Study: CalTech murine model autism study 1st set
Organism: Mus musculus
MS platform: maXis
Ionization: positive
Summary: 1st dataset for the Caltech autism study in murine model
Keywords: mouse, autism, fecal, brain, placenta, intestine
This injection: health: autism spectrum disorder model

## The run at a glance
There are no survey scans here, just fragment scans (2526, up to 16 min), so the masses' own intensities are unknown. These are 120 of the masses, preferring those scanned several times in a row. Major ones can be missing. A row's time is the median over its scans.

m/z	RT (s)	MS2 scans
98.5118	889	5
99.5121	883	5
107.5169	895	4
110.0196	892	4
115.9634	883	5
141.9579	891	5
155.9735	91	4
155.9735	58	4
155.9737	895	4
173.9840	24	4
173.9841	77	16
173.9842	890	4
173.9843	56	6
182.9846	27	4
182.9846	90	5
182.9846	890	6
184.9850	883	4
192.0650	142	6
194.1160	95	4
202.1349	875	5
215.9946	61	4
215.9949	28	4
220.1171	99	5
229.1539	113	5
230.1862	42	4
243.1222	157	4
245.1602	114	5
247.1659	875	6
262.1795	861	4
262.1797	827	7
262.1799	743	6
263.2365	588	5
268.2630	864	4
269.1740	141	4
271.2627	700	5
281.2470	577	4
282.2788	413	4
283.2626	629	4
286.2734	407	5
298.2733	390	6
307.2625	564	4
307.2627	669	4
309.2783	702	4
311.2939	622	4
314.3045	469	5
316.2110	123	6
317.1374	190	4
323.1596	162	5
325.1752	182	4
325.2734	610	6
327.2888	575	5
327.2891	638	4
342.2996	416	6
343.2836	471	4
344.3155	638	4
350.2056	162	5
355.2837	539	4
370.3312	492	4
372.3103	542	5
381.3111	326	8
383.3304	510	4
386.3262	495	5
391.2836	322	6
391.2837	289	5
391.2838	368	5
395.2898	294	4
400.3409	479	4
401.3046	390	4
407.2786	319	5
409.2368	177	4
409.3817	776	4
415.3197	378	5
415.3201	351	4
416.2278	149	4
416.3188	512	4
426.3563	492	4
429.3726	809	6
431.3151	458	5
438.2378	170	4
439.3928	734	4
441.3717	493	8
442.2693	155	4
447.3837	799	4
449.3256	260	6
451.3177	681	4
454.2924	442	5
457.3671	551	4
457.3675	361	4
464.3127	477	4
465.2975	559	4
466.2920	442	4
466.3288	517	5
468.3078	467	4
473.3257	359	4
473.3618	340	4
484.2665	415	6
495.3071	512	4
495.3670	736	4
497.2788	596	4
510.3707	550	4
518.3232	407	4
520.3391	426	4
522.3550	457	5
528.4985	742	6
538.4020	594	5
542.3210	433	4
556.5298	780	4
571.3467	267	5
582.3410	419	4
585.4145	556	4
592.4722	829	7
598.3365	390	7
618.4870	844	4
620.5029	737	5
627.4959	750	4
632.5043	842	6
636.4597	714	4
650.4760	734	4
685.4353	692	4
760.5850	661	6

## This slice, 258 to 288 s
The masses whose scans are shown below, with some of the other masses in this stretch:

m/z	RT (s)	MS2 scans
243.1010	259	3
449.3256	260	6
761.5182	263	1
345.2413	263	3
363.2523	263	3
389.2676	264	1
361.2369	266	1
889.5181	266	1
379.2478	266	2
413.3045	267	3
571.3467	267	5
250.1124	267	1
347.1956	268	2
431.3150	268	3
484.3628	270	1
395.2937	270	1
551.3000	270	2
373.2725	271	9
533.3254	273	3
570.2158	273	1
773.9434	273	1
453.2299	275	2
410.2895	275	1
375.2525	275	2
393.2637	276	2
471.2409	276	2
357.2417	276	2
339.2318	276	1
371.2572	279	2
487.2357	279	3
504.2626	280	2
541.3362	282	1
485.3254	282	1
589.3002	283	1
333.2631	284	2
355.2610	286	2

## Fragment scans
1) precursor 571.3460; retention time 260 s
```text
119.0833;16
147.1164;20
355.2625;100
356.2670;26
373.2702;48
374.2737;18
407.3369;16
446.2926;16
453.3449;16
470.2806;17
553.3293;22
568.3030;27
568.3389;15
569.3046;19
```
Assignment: Composition C30H51O10+; not identified further. A better scan would help confirm this. Much of the strong signal is not assigned to this ion.

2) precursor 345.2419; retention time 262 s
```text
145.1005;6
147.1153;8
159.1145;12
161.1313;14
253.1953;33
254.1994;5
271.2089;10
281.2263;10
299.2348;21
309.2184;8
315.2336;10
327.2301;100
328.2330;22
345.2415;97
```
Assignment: Composition C22H33O3+; not identified further.
Fragment ions:
345.2415 precursor
327.2301 C22H31O2+ loss of H2O
299.2348 C21H31O+ loss of CH2O2
281.2263 C21H29+ loss of CH2O2 + H2O
253.1953 C19H25+ loss of C3H8O3
161.1313 C12H17+
145.1005 C11H13+

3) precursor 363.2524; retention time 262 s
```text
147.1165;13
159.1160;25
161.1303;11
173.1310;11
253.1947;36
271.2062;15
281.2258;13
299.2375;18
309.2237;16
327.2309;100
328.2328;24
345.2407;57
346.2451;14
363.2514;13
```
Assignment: Composition C22H35O4+; not identified further. Likely class: Steroids and steroid derivatives.
Fragment ions:
363.2514 precursor
345.2407 C22H33O3+ loss of H2O
327.2309 C22H31O2+ loss of 2 H2O
299.2375 C21H31O+ loss of CH2O2 + H2O
281.2258 C21H29+
271.2062 C19H27O+ loss of C3H8O3
253.1947 C19H25+
159.1160 C12H15+
147.1165 C11H15+

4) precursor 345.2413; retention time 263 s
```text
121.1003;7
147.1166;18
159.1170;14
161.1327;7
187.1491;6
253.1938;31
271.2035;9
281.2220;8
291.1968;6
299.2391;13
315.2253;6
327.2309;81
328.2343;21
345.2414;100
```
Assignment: Composition C22H33O3+; not identified further.
Fragment ions:
345.2414 precursor
327.2309 C22H31O2+ loss of H2O
271.2035 C19H27O+ loss of C3H6O2
253.1938 C19H25+ loss of C3H8O3
161.1327 C12H17+
159.1170 C12H15+
147.1166 C11H15+
121.1003 C9H13+

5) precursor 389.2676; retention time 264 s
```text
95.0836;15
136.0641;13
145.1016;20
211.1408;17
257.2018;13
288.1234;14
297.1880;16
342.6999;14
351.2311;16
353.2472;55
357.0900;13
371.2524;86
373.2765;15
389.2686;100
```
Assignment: Ion formula probably C24H37O4+.

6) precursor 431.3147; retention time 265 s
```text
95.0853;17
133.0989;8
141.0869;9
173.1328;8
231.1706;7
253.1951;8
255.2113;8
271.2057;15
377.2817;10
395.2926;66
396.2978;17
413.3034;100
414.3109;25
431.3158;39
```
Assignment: Composition C27H43O4+; not identified further.
Fragment ions:
431.3158 precursor
414.3109 C27H42O3+•
413.3034 C27H41O3+ loss of H2O
395.2926 C27H39O2+ loss of 2 H2O
377.2817 C27H37O+ loss of 3 H2O
271.2057 C19H27O+
255.2113 C19H27+
253.1951 C19H25+
173.1328 C13H17+
95.0853 C7H11+

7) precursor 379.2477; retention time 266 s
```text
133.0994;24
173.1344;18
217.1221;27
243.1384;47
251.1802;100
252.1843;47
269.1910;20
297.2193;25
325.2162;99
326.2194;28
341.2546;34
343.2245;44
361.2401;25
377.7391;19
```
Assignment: Composition C22H35O5+; not identified further. Much of the strong signal is not assigned to this ion.

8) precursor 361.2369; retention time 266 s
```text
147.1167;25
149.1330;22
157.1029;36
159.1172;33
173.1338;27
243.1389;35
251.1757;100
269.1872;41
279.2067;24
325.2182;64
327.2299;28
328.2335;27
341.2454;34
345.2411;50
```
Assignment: Ion C22H33O4+, likely [M+H]+ of C22H32O4; structure open. Much of the strong signal is not assigned to this ion.

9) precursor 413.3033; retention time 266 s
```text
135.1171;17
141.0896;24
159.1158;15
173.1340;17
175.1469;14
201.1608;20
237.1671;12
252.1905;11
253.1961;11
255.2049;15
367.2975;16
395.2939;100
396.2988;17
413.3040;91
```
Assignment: Ion formula probably C27H41O3+. May be an in-source fragment.
Fragment ions:
413.3040 precursor
395.2939 C27H39O2+ loss of H2O
367.2975 C26H39O+ loss of CH2O2
175.1469 C13H19+
159.1158 C12H15+
135.1171 C10H15+

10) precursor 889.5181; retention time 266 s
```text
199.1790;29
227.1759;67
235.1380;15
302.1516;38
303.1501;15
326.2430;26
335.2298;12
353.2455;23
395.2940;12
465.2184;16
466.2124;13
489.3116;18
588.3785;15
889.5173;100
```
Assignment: Ion formula probably C47H69N8O9+.
Ranked candidates for C47H68N8O9 [M+H]+:
CC(C)CC(N)C(=O)NC(CC(C)C)C(=O)NC(C(=O)NC(C(=O)NC(Cc1ccc(O)cc1)C(=O)N1CCCC1C(=O)NC(Cc1c[nH]c2ccccc12)C(=O)O)C(C)C)C(C)C: 0.31
something else: 0.69
Fragment ions:
889.5173 precursor
466.2124 C29H28N3O3+
395.2940 C27H39O2+
326.2430 C17H32N3O3+
227.1759 C12H23N2O2+

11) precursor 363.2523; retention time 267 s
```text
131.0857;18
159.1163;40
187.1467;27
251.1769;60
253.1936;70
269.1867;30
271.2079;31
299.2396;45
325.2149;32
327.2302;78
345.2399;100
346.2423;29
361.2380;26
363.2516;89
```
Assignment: Composition C22H35O4+; not identified further.

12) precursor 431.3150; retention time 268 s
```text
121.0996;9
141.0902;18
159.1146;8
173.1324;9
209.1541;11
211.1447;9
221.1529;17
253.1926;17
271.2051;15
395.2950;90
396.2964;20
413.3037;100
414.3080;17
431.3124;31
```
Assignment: Composition C27H43O4+; not identified further.
Fragment ions:
431.3124 precursor
413.3037 C27H41O3+ loss of H2O
395.2950 C27H39O2+ loss of 2 H2O
271.2051 C19H27O+
221.1529 C14H21O2+
209.1541 C13H21O2+
173.1324 C13H17+
141.0902 C8H13O2+

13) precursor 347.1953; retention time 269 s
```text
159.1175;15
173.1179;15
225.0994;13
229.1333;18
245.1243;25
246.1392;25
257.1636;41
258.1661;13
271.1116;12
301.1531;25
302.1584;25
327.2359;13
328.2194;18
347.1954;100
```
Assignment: Ion formula probably C19H27N2O4+. A better scan would help confirm this.

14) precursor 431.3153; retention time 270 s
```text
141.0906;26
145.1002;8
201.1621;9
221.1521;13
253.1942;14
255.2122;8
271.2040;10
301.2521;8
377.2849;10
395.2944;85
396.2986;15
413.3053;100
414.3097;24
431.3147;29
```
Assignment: Composition C27H43O4+; not identified further.
Fragment ions:
431.3147 precursor
413.3053 C27H41O3+ loss of H2O
395.2944 C27H39O2+ loss of 2 H2O
377.2849 C27H37O+ loss of 3 H2O
301.2521 C21H33O+
271.2040 C19H27O+
253.1942 C19H25+
221.1521 C14H21O2+
145.1002 C11H13+
141.0906 C8H13O2+

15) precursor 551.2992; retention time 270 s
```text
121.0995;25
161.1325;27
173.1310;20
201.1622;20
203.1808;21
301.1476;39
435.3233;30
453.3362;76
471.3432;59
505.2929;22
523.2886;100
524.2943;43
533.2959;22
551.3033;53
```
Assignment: Precursor loses CH2O2 to 505.2929, SO3 to 471.3432. Small ions: 161.1325 C12H17+.

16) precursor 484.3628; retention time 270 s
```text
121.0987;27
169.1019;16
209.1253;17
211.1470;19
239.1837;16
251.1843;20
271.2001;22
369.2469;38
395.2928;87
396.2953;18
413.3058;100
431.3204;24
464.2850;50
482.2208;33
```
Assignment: Composition C27H50NO6+; not identified further.

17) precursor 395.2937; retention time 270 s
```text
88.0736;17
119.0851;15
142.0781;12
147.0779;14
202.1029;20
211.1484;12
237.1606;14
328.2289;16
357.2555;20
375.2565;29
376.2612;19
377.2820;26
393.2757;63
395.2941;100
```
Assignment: Composition C27H39O2+; not identified further. May be an in-source fragment.

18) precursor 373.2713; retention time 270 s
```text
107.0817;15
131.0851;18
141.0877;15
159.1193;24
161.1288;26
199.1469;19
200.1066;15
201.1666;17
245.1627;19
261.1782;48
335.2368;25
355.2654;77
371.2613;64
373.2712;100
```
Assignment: Composition C24H37O3+; not identified further. A better scan would help confirm this.

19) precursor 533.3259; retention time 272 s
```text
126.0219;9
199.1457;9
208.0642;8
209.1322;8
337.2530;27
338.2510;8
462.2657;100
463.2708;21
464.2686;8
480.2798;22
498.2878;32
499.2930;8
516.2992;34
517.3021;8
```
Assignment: C26H45NO7S, [M+NH4]+: Taurocholic acid or an isomer (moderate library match). CC(CCC(=O)NCCS(=O)(=O)O)C1CCC2C3C(O)CC4CC(O)CCC4(C)C3CC(O)C12C. (Lipids and lipid-like molecules / Steroids and steroid derivatives).
Fragment ions:
516.2992 C26H46NO7S+ loss of NH3
498.2878 C26H44NO6S+ loss of H2O + NH3
462.2657 C26H40NO4S+
338.2510 C20H36NOS+
208.0642 C7H14NO4S+
126.0219 C2H8NO3S+

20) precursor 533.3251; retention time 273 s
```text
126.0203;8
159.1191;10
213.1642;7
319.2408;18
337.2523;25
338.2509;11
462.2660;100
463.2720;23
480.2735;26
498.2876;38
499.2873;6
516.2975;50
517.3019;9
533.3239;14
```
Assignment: Level 3: C26H45NO7S | [M+NH4]+ | Taurocholic acid or isomer | O=S(=O)(O)CCNC(=O)CCC(C)C1CCC2C3C(O)CC4CC(O)CCC4(C)C3CC(O)C12C. Class: Lipids and lipid-like molecules > Steroids and steroid derivatives.
Fragment ions:
533.3239 precursor
516.2975 C26H46NO7S+ loss of NH3
498.2876 C26H44NO6S+ loss of H2O + NH3
462.2660 C26H40NO4S+
338.2509 C20H36NOS+
213.1642 C16H21+
159.1191 C9H19S+

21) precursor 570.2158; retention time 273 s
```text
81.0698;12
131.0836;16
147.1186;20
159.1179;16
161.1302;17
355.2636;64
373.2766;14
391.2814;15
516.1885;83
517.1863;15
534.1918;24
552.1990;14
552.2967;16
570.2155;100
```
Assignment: Small ions: 81.0698 C6H9+.

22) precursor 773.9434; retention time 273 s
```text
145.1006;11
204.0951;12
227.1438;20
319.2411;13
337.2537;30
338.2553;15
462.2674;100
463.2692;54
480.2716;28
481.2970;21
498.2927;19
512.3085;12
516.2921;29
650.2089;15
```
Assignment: Small ions: 145.1006 C11H13+.

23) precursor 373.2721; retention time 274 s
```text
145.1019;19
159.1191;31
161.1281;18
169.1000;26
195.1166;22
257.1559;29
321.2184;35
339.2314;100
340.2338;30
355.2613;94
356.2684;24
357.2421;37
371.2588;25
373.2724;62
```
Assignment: Composition C24H37O3+; not identified further.
Fragment ions:
373.2724 precursor
357.2421 C23H33O3+ loss of CH4
356.2684 C24H36O2+•
355.2613 C24H35O2+ loss of H2O
339.2314 C23H31O2+
195.1166 C15H15+
169.1000 C13H13+

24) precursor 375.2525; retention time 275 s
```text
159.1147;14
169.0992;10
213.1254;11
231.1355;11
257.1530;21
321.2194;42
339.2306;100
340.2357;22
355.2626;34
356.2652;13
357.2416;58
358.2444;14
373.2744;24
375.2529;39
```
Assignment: Composition C23H35O4+; not identified further. This ion alone may not settle the call.
Fragment ions:
375.2529 precursor
357.2416 C23H33O3+ loss of H2O
339.2306 C23H31O2+ loss of 2 H2O
321.2194 C23H29O+ loss of 3 H2O
257.1530 C17H21O2+

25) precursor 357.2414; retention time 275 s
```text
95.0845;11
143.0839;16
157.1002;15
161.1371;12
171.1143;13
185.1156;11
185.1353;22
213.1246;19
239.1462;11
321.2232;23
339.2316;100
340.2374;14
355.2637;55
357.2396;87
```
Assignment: Ion C23H33O3+, likely [M+H]+ of C23H32O3; structure open.

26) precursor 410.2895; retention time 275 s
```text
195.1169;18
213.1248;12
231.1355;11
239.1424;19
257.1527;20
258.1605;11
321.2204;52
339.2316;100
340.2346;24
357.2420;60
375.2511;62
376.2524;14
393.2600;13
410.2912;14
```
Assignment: Ion C23H40NO5+, likely [M+NH4]+ of C23H36O5; structure open. Likely class: Steroids and steroid derivatives.
Ranked candidates for C23H36O5 [M+NH4]+:
CC(CC(=O)O)C1CCC2C3C(=O)CC4CC(O)CCC4(C)C3CC(O)C12C: 0.24
CC12CCC(O)CC1CC(=O)C1C2CC(O)C2(C)C(CCCC(=O)O)CCC12: 0.07
CCCC1(C(O)CC=CC2C(O)CC(=O)C2CC=CCCCC(=O)O)CCC1: 0.06
CC(CCC(=O)O)C1CCC2C3C(O)CC4CC(O)CCC4(C)C3CC3OC312: 0.03
something else: 0.60
Fragment ions:
410.2912 precursor
375.2511 C23H35O4+ loss of H2O + NH3
357.2420 C23H33O3+ loss of 2 H2O + NH3
339.2316 C23H31O2+
321.2204 C23H29O+
195.1169 C15H15+

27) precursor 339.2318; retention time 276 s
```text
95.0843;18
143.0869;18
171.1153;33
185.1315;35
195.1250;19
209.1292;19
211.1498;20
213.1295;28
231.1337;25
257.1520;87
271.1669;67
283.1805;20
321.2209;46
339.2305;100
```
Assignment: Ion formula probably C23H31O2+.

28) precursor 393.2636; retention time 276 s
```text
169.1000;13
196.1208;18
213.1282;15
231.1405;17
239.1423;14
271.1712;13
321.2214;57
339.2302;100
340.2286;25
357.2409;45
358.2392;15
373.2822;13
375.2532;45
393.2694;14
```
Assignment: Appears at about the same time as scan 26, and together they fit one molecule, C23H36O5, as [M+NH4]+ there and [M+H]+ here. That would make the ion C23H37O5+.
Ranked candidates for C23H36O5 [M+H]+:
CC(CC(=O)O)C1CCC2C3C(=O)CC4CC(O)CCC4(C)C3CC(O)C12C: 0.40
20,22-dihydrodigoxigenin, CC12CCC(O)CC1CCC1C2CC(O)C2(C)C(C3COC(=O)C3)CCC12O: 0.06
something else: 0.54
Fragment ions:
375.2532 C23H35O4+ loss of H2O
357.2409 C23H33O3+ loss of 2 H2O
339.2302 C23H31O2+ loss of 3 H2O
321.2214 C23H29O+
169.1000 C13H13+

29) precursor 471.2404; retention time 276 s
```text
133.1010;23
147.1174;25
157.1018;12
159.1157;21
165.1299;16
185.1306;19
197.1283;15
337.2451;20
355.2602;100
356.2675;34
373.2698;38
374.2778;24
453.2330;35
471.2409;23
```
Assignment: Ion formula probably C24H39O7S+. A better scan would help confirm this. Much of the strong signal is not assigned to this ion.

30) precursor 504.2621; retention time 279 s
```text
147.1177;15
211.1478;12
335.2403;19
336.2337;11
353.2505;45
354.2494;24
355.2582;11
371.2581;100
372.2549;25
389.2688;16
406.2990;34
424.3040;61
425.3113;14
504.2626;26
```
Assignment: Ion formula probably C24H42NO8S+. This ion alone may not settle the call.
Fragment ions:
504.2626 precursor
424.3040 C24H42NO5+ loss of SO3
372.2549 C20H38NO3S+
354.2494 C16H36NO7+
353.2505 C21H37O2S+
336.2337 C20H34NOS+
211.1478 C16H19+

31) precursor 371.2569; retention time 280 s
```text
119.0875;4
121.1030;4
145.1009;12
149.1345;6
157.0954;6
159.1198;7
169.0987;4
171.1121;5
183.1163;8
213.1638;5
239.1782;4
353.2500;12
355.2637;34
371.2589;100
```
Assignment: Composition C24H35O3+; not identified further. May be an in-source fragment.

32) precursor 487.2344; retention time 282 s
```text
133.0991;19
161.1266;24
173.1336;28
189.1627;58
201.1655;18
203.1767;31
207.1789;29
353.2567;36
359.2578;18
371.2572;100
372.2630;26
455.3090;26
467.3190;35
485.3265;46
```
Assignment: Ion formula probably C24H39O8S+. A better scan would help confirm this. Much of the strong signal is not assigned to this ion.

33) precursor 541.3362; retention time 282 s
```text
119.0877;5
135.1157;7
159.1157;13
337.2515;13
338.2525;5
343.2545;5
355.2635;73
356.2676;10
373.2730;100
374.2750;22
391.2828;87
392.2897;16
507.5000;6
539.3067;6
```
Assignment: Ion C29H49O9+, likely [M+H]+ of C29H48O9; structure open. Likely class: Steroids and steroid derivatives.
Fragment ions:
392.2897 C24H40O4+•
391.2828 C24H39O4+
373.2730 C24H37O3+
159.1157 C12H15+
135.1157 C10H15+

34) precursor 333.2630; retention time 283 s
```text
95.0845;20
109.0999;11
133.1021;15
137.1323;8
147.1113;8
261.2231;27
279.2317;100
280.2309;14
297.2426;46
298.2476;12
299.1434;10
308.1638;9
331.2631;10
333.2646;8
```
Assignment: Ion C18H37O5+, likely [M+H]+ of C18H36O5; structure open. Likely class: Fatty Acyls.
Ranked candidates for C18H36O5 [M+H]+:
Isophloionolic acid, O=C(O)CCCCCCCC(O)C(O)CCCCCCCCO: 0.14
9,10,12-trihydroxyoctadecanoic acid, CCCCCCC(O)CC(O)C(O)CCCCCCCC(=O)O: 0.05
9,10,13-trihydroxystearic acid, CCCCCC(O)CCC(O)C(O)CCCCCCCC(=O)O: 0.05
something else: 0.76
Fragment ions:
297.2426 C18H33O3+ loss of 2 H2O
279.2317 C18H31O2+ loss of 3 H2O
137.1323 C10H17+
95.0845 C7H11+

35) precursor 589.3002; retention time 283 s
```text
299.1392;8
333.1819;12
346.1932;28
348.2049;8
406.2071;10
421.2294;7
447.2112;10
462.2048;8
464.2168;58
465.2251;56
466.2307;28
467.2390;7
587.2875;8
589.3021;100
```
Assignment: Ion C33H41N4O6+, likely [M+H]+ of C33H40N4O6; structure open. Likely class: Tetrapyrroles and derivatives.
Ranked candidates for C33H40N4O6 [M+H]+:
CC=C1C(=CC2=NC(=Cc3[nH]c(CC4NC(=O)C(CC)=C4C)c(C)c3CCC(=O)O)C(CCC(=O)O)=C2C)NC(=O)C1C (in silico): 0.13
something else: 0.87
Fragment ions:
589.3021 precursor
467.2390 C26H33N3O5+•
465.2251 C28H33O6+
464.2168 C26H30N3O5+
462.2048 C31H28NO3+
406.2071 C21H30N2O6+•
348.2049 C22H26N3O+
346.1932 C24H26O2+•
333.1819 C18H25N2O4+
299.1392 C17H19N2O3+

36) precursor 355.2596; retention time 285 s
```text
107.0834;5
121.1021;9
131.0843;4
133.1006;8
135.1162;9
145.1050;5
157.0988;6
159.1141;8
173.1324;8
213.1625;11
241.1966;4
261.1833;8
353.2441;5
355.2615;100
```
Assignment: Ion formula probably C22H36NaO2+.
Fragment ions:
355.2615 precursor
213.1625 C16H21+
173.1324 C13H17+
135.1162 C10H15+
133.1006 C10H13+
131.0843 C10H11+

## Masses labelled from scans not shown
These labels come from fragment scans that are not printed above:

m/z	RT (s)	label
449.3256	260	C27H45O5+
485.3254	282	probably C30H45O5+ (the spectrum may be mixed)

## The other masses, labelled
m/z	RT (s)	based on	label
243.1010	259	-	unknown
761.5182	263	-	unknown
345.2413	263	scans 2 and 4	C22H33O3+
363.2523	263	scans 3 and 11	C22H35O4+
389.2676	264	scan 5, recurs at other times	tentatively C24H37O4+ (perhaps background, or a peak's tail)
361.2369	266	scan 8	probably C22H32O4 [M+H]+ (the spectrum may be mixed)
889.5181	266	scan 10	tentatively C47H69N8O9+
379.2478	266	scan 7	probably C22H35O5+ (the spectrum may be mixed)
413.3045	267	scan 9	tentatively C27H41O3+
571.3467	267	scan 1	probably C30H51O10+ (the spectrum may be mixed)
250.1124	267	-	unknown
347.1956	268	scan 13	tentatively C19H27N2O4+
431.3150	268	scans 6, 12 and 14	C27H43O4+
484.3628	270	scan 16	probably C27H50NO6+
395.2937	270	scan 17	probably C27H39O2+
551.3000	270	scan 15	unknown
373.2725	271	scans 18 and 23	probably C24H37O3+
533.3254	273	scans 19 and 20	tentatively Taurocholic acid or an isomer, C26H45NO7S [M+NH4]+
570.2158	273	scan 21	unknown
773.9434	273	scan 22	unknown
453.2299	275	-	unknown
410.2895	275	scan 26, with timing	probably [M+NH4]+ of the molecule that gives 393.2637 (C23H36O5)
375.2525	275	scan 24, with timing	probably [M+H-H2O]+ of the molecule that gives 393.2637 (C23H36O5)
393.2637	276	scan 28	probably C23H36O5 [M+H]+
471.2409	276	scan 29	tentatively C24H39O7S+ (the spectrum may be mixed)
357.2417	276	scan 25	probably C23H32O3 [M+H]+
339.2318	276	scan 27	tentatively C23H31O2+
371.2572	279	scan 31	probably C24H35O3+
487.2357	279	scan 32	tentatively C24H39O8S+ (the spectrum may be mixed)
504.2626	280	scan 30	tentatively C24H42NO8S+
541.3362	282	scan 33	probably C29H48O9 [M+H]+
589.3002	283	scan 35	probably C33H40N4O6 [M+H]+
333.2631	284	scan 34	probably C18H36O5 [M+H]+
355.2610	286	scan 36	tentatively C22H36NaO2+

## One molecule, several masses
- At 276 s, 3 masses probably come from one molecule, C23H36O5: 393.2637 [M+H]+, 410.2895 [M+NH4]+ and 375.2525 [M+H-H2O]+.